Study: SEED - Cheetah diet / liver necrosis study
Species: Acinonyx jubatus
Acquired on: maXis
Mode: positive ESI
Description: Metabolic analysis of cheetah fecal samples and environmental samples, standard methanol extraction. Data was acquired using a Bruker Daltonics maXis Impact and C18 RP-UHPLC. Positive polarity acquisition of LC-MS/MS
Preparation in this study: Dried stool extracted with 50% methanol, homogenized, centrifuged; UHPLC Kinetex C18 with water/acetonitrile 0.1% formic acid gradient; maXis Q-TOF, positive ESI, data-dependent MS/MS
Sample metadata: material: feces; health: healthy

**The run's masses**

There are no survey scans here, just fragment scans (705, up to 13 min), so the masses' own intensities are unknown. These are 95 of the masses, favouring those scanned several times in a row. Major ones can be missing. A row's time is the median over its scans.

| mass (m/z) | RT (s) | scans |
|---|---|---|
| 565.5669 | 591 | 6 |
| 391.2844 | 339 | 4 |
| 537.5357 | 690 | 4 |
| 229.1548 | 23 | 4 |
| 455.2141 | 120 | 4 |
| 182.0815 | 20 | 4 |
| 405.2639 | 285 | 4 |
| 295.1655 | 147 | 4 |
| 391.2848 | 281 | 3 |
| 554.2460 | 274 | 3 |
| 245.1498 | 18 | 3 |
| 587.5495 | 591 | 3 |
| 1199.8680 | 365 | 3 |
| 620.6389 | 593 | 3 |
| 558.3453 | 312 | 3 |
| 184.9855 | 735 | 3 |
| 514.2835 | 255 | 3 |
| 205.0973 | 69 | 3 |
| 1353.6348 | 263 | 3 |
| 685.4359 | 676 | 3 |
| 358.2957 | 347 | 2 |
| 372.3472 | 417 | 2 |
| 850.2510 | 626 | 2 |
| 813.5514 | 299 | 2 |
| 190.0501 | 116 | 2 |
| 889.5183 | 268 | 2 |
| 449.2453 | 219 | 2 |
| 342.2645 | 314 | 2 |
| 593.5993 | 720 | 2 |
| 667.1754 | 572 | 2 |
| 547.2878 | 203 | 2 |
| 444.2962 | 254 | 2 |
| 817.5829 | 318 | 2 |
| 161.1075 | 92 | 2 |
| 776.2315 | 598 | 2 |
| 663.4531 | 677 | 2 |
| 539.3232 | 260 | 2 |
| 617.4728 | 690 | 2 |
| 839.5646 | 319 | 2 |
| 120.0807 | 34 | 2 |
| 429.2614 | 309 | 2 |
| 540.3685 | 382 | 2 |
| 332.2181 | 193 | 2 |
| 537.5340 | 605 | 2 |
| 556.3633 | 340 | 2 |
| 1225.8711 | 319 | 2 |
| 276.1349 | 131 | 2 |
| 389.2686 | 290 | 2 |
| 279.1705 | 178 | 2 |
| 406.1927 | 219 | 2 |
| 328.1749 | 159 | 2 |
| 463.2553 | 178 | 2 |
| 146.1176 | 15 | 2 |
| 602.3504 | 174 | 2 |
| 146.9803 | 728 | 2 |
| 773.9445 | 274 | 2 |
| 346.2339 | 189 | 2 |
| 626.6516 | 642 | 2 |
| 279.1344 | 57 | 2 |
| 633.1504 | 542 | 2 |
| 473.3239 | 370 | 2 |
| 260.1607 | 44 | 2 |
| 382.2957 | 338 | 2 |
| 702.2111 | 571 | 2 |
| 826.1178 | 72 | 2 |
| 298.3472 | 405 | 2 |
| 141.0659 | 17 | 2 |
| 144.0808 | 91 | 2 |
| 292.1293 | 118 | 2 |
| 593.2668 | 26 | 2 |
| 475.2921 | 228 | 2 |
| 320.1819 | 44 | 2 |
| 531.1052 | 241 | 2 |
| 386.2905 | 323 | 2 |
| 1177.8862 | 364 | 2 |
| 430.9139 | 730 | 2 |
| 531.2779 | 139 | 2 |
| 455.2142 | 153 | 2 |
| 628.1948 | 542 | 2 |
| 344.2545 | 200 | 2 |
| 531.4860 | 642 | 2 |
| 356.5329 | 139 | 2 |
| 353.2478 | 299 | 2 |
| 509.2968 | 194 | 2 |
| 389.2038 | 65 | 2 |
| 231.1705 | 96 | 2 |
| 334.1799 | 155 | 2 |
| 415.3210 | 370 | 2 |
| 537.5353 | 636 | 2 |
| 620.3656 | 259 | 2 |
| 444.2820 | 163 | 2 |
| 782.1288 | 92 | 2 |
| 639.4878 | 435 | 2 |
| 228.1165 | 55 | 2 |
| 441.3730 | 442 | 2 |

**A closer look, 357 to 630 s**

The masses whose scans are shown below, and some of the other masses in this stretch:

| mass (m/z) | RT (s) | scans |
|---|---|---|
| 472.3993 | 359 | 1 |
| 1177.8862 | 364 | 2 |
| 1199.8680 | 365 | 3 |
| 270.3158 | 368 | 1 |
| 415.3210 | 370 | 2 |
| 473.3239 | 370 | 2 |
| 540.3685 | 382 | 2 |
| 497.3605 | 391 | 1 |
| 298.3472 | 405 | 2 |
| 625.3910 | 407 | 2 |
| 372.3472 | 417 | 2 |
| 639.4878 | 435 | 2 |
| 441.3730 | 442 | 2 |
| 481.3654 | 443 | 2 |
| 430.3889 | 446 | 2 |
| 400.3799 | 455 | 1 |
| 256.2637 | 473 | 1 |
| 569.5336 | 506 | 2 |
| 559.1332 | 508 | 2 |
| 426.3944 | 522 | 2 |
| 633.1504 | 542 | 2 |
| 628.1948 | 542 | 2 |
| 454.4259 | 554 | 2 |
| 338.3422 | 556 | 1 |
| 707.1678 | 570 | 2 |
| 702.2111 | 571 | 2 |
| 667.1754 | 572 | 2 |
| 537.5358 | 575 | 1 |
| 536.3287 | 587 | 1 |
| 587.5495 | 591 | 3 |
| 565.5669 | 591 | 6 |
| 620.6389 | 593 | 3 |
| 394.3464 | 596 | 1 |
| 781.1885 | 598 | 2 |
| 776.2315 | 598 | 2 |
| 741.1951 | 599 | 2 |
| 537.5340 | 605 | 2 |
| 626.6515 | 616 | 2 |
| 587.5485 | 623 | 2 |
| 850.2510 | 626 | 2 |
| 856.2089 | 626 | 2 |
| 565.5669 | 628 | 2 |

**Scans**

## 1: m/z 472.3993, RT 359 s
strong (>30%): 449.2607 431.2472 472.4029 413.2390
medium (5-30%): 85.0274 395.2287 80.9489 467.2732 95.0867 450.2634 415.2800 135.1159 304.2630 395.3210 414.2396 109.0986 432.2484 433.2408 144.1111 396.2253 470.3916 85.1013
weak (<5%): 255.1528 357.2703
Ion formula probably C27H54NO5+. This scan alone may not settle the call. Some main peaks are unassigned, so the spectrum may be mixed.

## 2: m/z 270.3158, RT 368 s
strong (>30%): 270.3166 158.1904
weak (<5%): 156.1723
[M]+ of C18H40N; best candidate, uncertain: Dimethyldioctylammonium, CCCCCCCC[N+](C)(C)CCCCCCCC.
Candidates for C18H40N [M]+, with the chance of each: Dimethyldioctylammonium, CCCCCCCC[N+](C)(C)CCCCCCCC (0.61); something else (0.39)
Fragment ions: 158.1904 C10H24N+ loss of C8H16; 270.3166 C18H40N+ (precursor)

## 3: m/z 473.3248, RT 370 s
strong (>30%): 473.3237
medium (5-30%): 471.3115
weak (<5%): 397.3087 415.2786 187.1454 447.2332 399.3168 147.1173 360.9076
Ion formula probably C27H46NaO5+. This scan alone may not settle the call.

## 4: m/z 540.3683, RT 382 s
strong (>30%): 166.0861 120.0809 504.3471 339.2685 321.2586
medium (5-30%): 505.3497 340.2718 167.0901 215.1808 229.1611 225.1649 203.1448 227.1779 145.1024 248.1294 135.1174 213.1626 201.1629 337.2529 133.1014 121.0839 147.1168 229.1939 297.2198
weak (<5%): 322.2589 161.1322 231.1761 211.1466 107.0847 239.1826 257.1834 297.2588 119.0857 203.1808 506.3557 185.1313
[M+H]+ of C33H49NO5, probably Phe-DCA, CC(CCC(=O)NC(Cc1ccccc1)C(=O)O)C1CCC2C3CCC4CC(O)CCC4(C)C3CC(O)C12C. Class: Steroids and steroid derivatives.
Candidates for C33H49NO5 [M+H]+, with the chance of each: Phe-DCA, CC(CCC(=O)NC(Cc1ccccc1)C(=O)O)C1CCC2C3CCC4CC(O)CCC4(C)C3CC(O)C12C (0.72); Phenylalanine conjugated chenodeoxycholic acid, CC(CCC(=O)NC(Cc1ccccc1)C(=O)O)C1CCC2C3C(O)CC4CC(O)CCC4(C)C3CCC12C (0.04); something else (0.24)
Fragment ions: 107.0847 C8H11+; 120.0809 C8H10N+ phenylalanine immonium; 133.1014 C10H13+; 135.1174 C10H15+; 147.1168 C11H15+; 161.1322 C12H17+; 166.0861 C9H12NO2+ (piece *NC(Cc1ccccc1)C(=O)O); 201.1629 C15H21+; 321.2586 C24H33+; 322.2589 C16H36NO5+; 337.2529 C24H33O+; 339.2685 C24H35O+; 504.3471 C33H46NO3+ loss of 2 H2O

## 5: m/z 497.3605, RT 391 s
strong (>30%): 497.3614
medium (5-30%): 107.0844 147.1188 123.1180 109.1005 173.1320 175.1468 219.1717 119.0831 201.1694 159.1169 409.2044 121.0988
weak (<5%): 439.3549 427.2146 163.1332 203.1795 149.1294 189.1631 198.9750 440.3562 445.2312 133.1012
Ion formula probably C30H50NaO4+.
Fragment ions: 109.1005 C8H13+; 133.1012 C10H13+; 159.1169 C12H15+; 163.1332 C8H19O3+; 173.1320 C13H17+; 189.1631 C14H21+; 203.1795 C15H23+; 219.1717 C13H24NaO+; 439.3549 C28H48NaO2+ loss of C2H2O2; 497.3614 C30H50NaO4+ (precursor)

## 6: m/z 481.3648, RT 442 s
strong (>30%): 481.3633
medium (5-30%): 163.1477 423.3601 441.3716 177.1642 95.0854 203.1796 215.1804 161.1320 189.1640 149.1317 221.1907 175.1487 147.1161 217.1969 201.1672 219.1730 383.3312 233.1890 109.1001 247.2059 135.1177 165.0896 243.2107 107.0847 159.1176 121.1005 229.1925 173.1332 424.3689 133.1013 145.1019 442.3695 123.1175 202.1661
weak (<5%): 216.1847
Likely formula C30H50O3 ([M+Na]+, ion C30H50NaO3+).
Fragment ions: 95.0854 C7H11+; 107.0847 C8H11+; 121.1005 C9H13+; 123.1175 C9H15+; 133.1013 C10H13+; 135.1177 C10H15+; 145.1019 C11H13+; 147.1161 C11H15+; 149.1317 C11H17+; 159.1176 C12H15+; 161.1320 C12H17+; 163.1477 C12H19+; 165.0896 C8H14NaO2+; 173.1332 C13H17+; 175.1487 C13H19+; 177.1642 C13H21+; 189.1640 C14H21+; 203.1796 C15H23+; 215.1804 C16H23+; 221.1907 C15H25O+; 243.2107 C18H27+; 247.2059 C17H27O+; 383.3312 C27H43O+ loss of C3H7NaO2; 423.3601 C28H48NaO+ loss of C2H2O2; 481.3633 C30H50NaO3+ (precursor)

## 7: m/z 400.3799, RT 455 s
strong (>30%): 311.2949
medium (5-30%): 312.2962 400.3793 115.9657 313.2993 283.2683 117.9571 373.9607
Ion formula probably C24H50NO3+.
Candidates for C24H50NO3 [M]+, with the chance of each: 2-hydroxyethyl-dimethyl-(2-octadecanoyloxyethyl)azanium, CCCCCCCCCCCCCCCCCC(=O)OCC[N+](C)(C)CCO (0.42); something else (0.58)
Fragment ions: 311.2949 C20H39O2+ loss of C4H11NO; 400.3793 C24H50NO3+ (precursor)

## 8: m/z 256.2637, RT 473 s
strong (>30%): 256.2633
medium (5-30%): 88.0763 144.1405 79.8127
Tentatively Palmitamide, CCCCCCCCCCCCCCCC(N)=O or a related isomer (C16H33NO, [M+H]+). This scan alone may not settle the call.
Candidates for C16H33NO [M+H]+, with the chance of each: Palmitamide, CCCCCCCCCCCCCCCC(N)=O (0.29); 4-Dodecylmorpholine, CCCCCCCCCCCCN1CCOCC1 (0.03); something else (0.68)
Fragment ions: 88.0763 C4H10NO+ loss of C12H24; 256.2633 C16H34NO+ (precursor)

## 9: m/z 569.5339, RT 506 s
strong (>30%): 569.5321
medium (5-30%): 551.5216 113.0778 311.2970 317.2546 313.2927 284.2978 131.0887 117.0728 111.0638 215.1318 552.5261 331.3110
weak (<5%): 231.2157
Likely inorganic or metal-containing ion. This scan alone may not settle the call.

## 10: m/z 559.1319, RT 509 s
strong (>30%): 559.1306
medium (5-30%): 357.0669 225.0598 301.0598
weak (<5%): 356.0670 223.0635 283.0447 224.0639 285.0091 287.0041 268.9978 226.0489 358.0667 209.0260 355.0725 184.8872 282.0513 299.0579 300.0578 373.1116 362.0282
Likely siloxane background ion. This scan alone may not settle the call.

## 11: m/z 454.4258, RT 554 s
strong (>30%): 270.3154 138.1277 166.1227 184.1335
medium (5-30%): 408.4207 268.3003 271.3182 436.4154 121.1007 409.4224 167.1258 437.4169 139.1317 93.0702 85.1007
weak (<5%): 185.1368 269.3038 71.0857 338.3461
Tentatively 10-(octadecylamino)-10-oxodecanoic acid, CCCCCCCCCCCCCCCCCCNC(=O)CCCCCCCCC(=O)O or a related isomer (C28H55NO3, [M+H]+). Class: Fatty Acyls.
Fragment ions: 71.0857 C5H11+; 85.1007 C6H13+; 93.0702 C7H9+; 121.1007 C9H13+; 138.1277 C9H16N+; 166.1227 C10H16NO+; 184.1335 C10H18NO2+; 268.3003 C18H38N+ loss of C10H18O3; 270.3154 C18H40N+ loss of C10H16O3; 408.4207 C27H54NO+ loss of CH2O2; 436.4154 C28H54NO2+ loss of H2O

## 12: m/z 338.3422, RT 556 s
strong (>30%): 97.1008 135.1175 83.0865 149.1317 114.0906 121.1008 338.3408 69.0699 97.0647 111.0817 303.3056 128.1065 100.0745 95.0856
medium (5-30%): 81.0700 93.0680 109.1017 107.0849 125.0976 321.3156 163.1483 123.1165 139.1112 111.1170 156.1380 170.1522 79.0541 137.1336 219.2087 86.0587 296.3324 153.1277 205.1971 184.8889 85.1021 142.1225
Likely formula C22H43NO ([M+H]+, ion C22H44NO+). Class: Fatty Acyls.
Fragment ions: 69.0699 C5H9+; 79.0541 C6H7+; 81.0700 C6H9+; 83.0865 C6H11+; 85.1021 C6H13+; 95.0856 C7H11+; 97.0647 C6H9O+; 97.1008 C7H13+; 107.0849 C8H11+; 109.1017 C8H13+; 111.1170 C8H15+; 114.0906 C6H12NO+; 121.1008 C9H13+; 123.1165 C9H15+; 128.1065 C7H14NO+; 135.1175 C10H15+; 139.1112 C9H15O+ loss of C13H29N; 142.1225 C8H16NO+ loss of C14H28; 149.1317 C11H17+; 153.1277 C10H17O+ loss of C12H27N; 156.1380 C9H18NO+ loss of C13H26; 163.1483 C12H19+; 303.3056 C22H39+ loss of H2O + NH3; 321.3156 C22H41O+ loss of NH3; 338.3408 C22H44NO+ (precursor)

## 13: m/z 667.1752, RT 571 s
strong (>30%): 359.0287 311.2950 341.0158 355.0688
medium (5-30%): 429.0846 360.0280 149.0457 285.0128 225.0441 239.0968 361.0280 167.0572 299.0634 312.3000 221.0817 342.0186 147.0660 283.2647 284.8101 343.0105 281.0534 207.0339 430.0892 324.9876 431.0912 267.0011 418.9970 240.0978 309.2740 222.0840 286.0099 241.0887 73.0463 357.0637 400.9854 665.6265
Likely siloxane background ion.

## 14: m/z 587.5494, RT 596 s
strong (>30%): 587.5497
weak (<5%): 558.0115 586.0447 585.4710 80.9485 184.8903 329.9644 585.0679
Ion formula C36H72N2NaO2+; adduct and structure open. This ion alone may not settle the call.

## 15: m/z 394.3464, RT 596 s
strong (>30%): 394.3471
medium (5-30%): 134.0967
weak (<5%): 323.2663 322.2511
[M+H]+ of C28H43N, probably DODPA, CC(C)(C)CC(C)(C)c1ccc(Nc2ccc(C(C)(C)CC(C)(C)C)cc2)cc1. Class: Benzene and substituted derivatives.
Candidates for C28H43N [M+H]+, with the chance of each: DODPA, CC(C)(C)CC(C)(C)c1ccc(Nc2ccc(C(C)(C)CC(C)(C)C)cc2)cc1 (0.71); CCCCCC(C)(C)c1ccc(Nc2ccc(C(C)(C)CCCCC)cc2)cc1 (0.12); CCC(C)(C)C(C)(C)c1ccc(Nc2ccc(C(C)(C)C(C)(C)CC)cc2)cc1 (0.04); something else (0.13)
Fragment ions: 134.0967 C9H12N+; 394.3471 C28H44N+ (precursor)

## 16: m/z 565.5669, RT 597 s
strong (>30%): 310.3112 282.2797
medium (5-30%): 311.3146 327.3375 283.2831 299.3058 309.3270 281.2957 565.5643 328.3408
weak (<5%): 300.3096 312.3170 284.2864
Likely N-[2-(hexadecanoylamino)ethyl]octadecanamide, CCCCCCCCCCCCCCCCCC(=O)NCCNC(=O)CCCCCCCCCCCCCCC or a close isomer (C36H72N2O2, [M+H]+). Class: Fatty Acyls.
Fragment ions: 281.2957 C18H37N2+; 282.2797 C18H36NO+; 299.3058 C18H39N2O+; 309.3270 C20H41N2+; 310.3112 C20H40NO+; 327.3375 C20H43N2O+; 565.5643 C36H73N2O2+ (precursor)

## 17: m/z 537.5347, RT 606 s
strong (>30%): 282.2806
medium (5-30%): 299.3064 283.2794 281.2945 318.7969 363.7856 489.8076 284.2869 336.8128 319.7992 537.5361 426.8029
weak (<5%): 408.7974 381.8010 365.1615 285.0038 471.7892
Ion formula C34H69N2O2+; adduct and structure open.

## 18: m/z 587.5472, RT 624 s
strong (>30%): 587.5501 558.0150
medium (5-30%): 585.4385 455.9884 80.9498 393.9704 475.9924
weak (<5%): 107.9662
Likely inorganic or metal-containing ion. This scan alone may not settle the call.

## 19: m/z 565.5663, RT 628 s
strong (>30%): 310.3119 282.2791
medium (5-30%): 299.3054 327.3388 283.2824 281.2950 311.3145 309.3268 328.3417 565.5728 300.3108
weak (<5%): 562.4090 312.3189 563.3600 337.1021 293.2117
Ion formula C36H73N2O2+; adduct and structure open.

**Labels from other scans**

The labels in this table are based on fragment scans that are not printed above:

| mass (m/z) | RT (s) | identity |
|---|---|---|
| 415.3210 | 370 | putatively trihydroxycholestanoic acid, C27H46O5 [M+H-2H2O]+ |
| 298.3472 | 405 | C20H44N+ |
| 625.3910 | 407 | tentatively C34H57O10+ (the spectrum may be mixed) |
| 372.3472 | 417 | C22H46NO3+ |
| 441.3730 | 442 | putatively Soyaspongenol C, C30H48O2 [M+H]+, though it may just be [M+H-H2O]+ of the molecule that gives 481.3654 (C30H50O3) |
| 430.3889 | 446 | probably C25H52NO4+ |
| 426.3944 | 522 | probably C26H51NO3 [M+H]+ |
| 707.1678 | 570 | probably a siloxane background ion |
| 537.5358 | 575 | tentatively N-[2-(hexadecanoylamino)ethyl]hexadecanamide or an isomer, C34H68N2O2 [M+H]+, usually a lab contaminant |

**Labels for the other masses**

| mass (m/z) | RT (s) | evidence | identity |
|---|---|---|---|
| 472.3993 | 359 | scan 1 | tentatively C27H54NO5+ (the spectrum may be mixed) |
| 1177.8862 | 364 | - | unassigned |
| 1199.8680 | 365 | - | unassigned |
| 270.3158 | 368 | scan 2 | tentatively Dimethyldioctylammonium, C18H40N [M]+, usually a lab contaminant |
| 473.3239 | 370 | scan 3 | tentatively C27H46NaO5+ |
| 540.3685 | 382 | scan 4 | likely Phe-DCA, C33H49NO5 [M+H]+ |
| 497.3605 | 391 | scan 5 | tentatively C30H50NaO4+ |
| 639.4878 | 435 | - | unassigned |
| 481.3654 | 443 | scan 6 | probably C30H50O3 [M+Na]+ |
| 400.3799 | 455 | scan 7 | tentatively C24H50NO3+ |
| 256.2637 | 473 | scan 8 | tentatively Palmitamide or an isomer, C16H33NO [M+H]+, usually a lab contaminant |
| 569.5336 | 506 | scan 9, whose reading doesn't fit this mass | unassigned |
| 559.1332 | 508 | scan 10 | probably a siloxane background ion |
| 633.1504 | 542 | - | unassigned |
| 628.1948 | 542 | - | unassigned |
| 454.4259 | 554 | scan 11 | tentatively 10-(octadecylamino)-10-oxodecanoic acid or an isomer, C28H55NO3 [M+H]+, usually a lab contaminant |
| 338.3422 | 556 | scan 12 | probably C22H43NO [M+H]+ |
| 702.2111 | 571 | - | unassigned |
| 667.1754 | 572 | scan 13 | probably a siloxane background ion |
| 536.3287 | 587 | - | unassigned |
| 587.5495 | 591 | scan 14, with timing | probably [M+Na]+ of the molecule that gives 565.5669 (likely N-[2-(hexadecanoylamino)ethyl]octadecanamide or an isomer), usually a lab contaminant |
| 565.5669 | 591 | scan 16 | likely N-[2-(hexadecanoylamino)ethyl]octadecanamide or an isomer, C36H72N2O2 [M+H]+, usually a lab contaminant |
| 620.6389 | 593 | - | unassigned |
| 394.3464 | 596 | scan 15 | likely DODPA, C28H43N [M+H]+, usually a lab contaminant |
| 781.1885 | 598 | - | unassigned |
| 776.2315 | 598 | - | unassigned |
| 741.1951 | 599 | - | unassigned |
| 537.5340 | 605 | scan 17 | probably C34H69N2O2+ |
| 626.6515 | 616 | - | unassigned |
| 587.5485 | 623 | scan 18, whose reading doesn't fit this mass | unassigned |
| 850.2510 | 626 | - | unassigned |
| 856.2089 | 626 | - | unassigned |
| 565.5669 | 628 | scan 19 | probably C36H73N2O2+ |

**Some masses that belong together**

- At 591 s, 2 masses probably come from one molecule, likely N-[2-(hexadecanoylamino)ethyl]octadecanamide or an isomer (C36H72N2O2), usually a lab contaminant: 565.5669 [M+H]+ and 587.5495 [M+Na]+.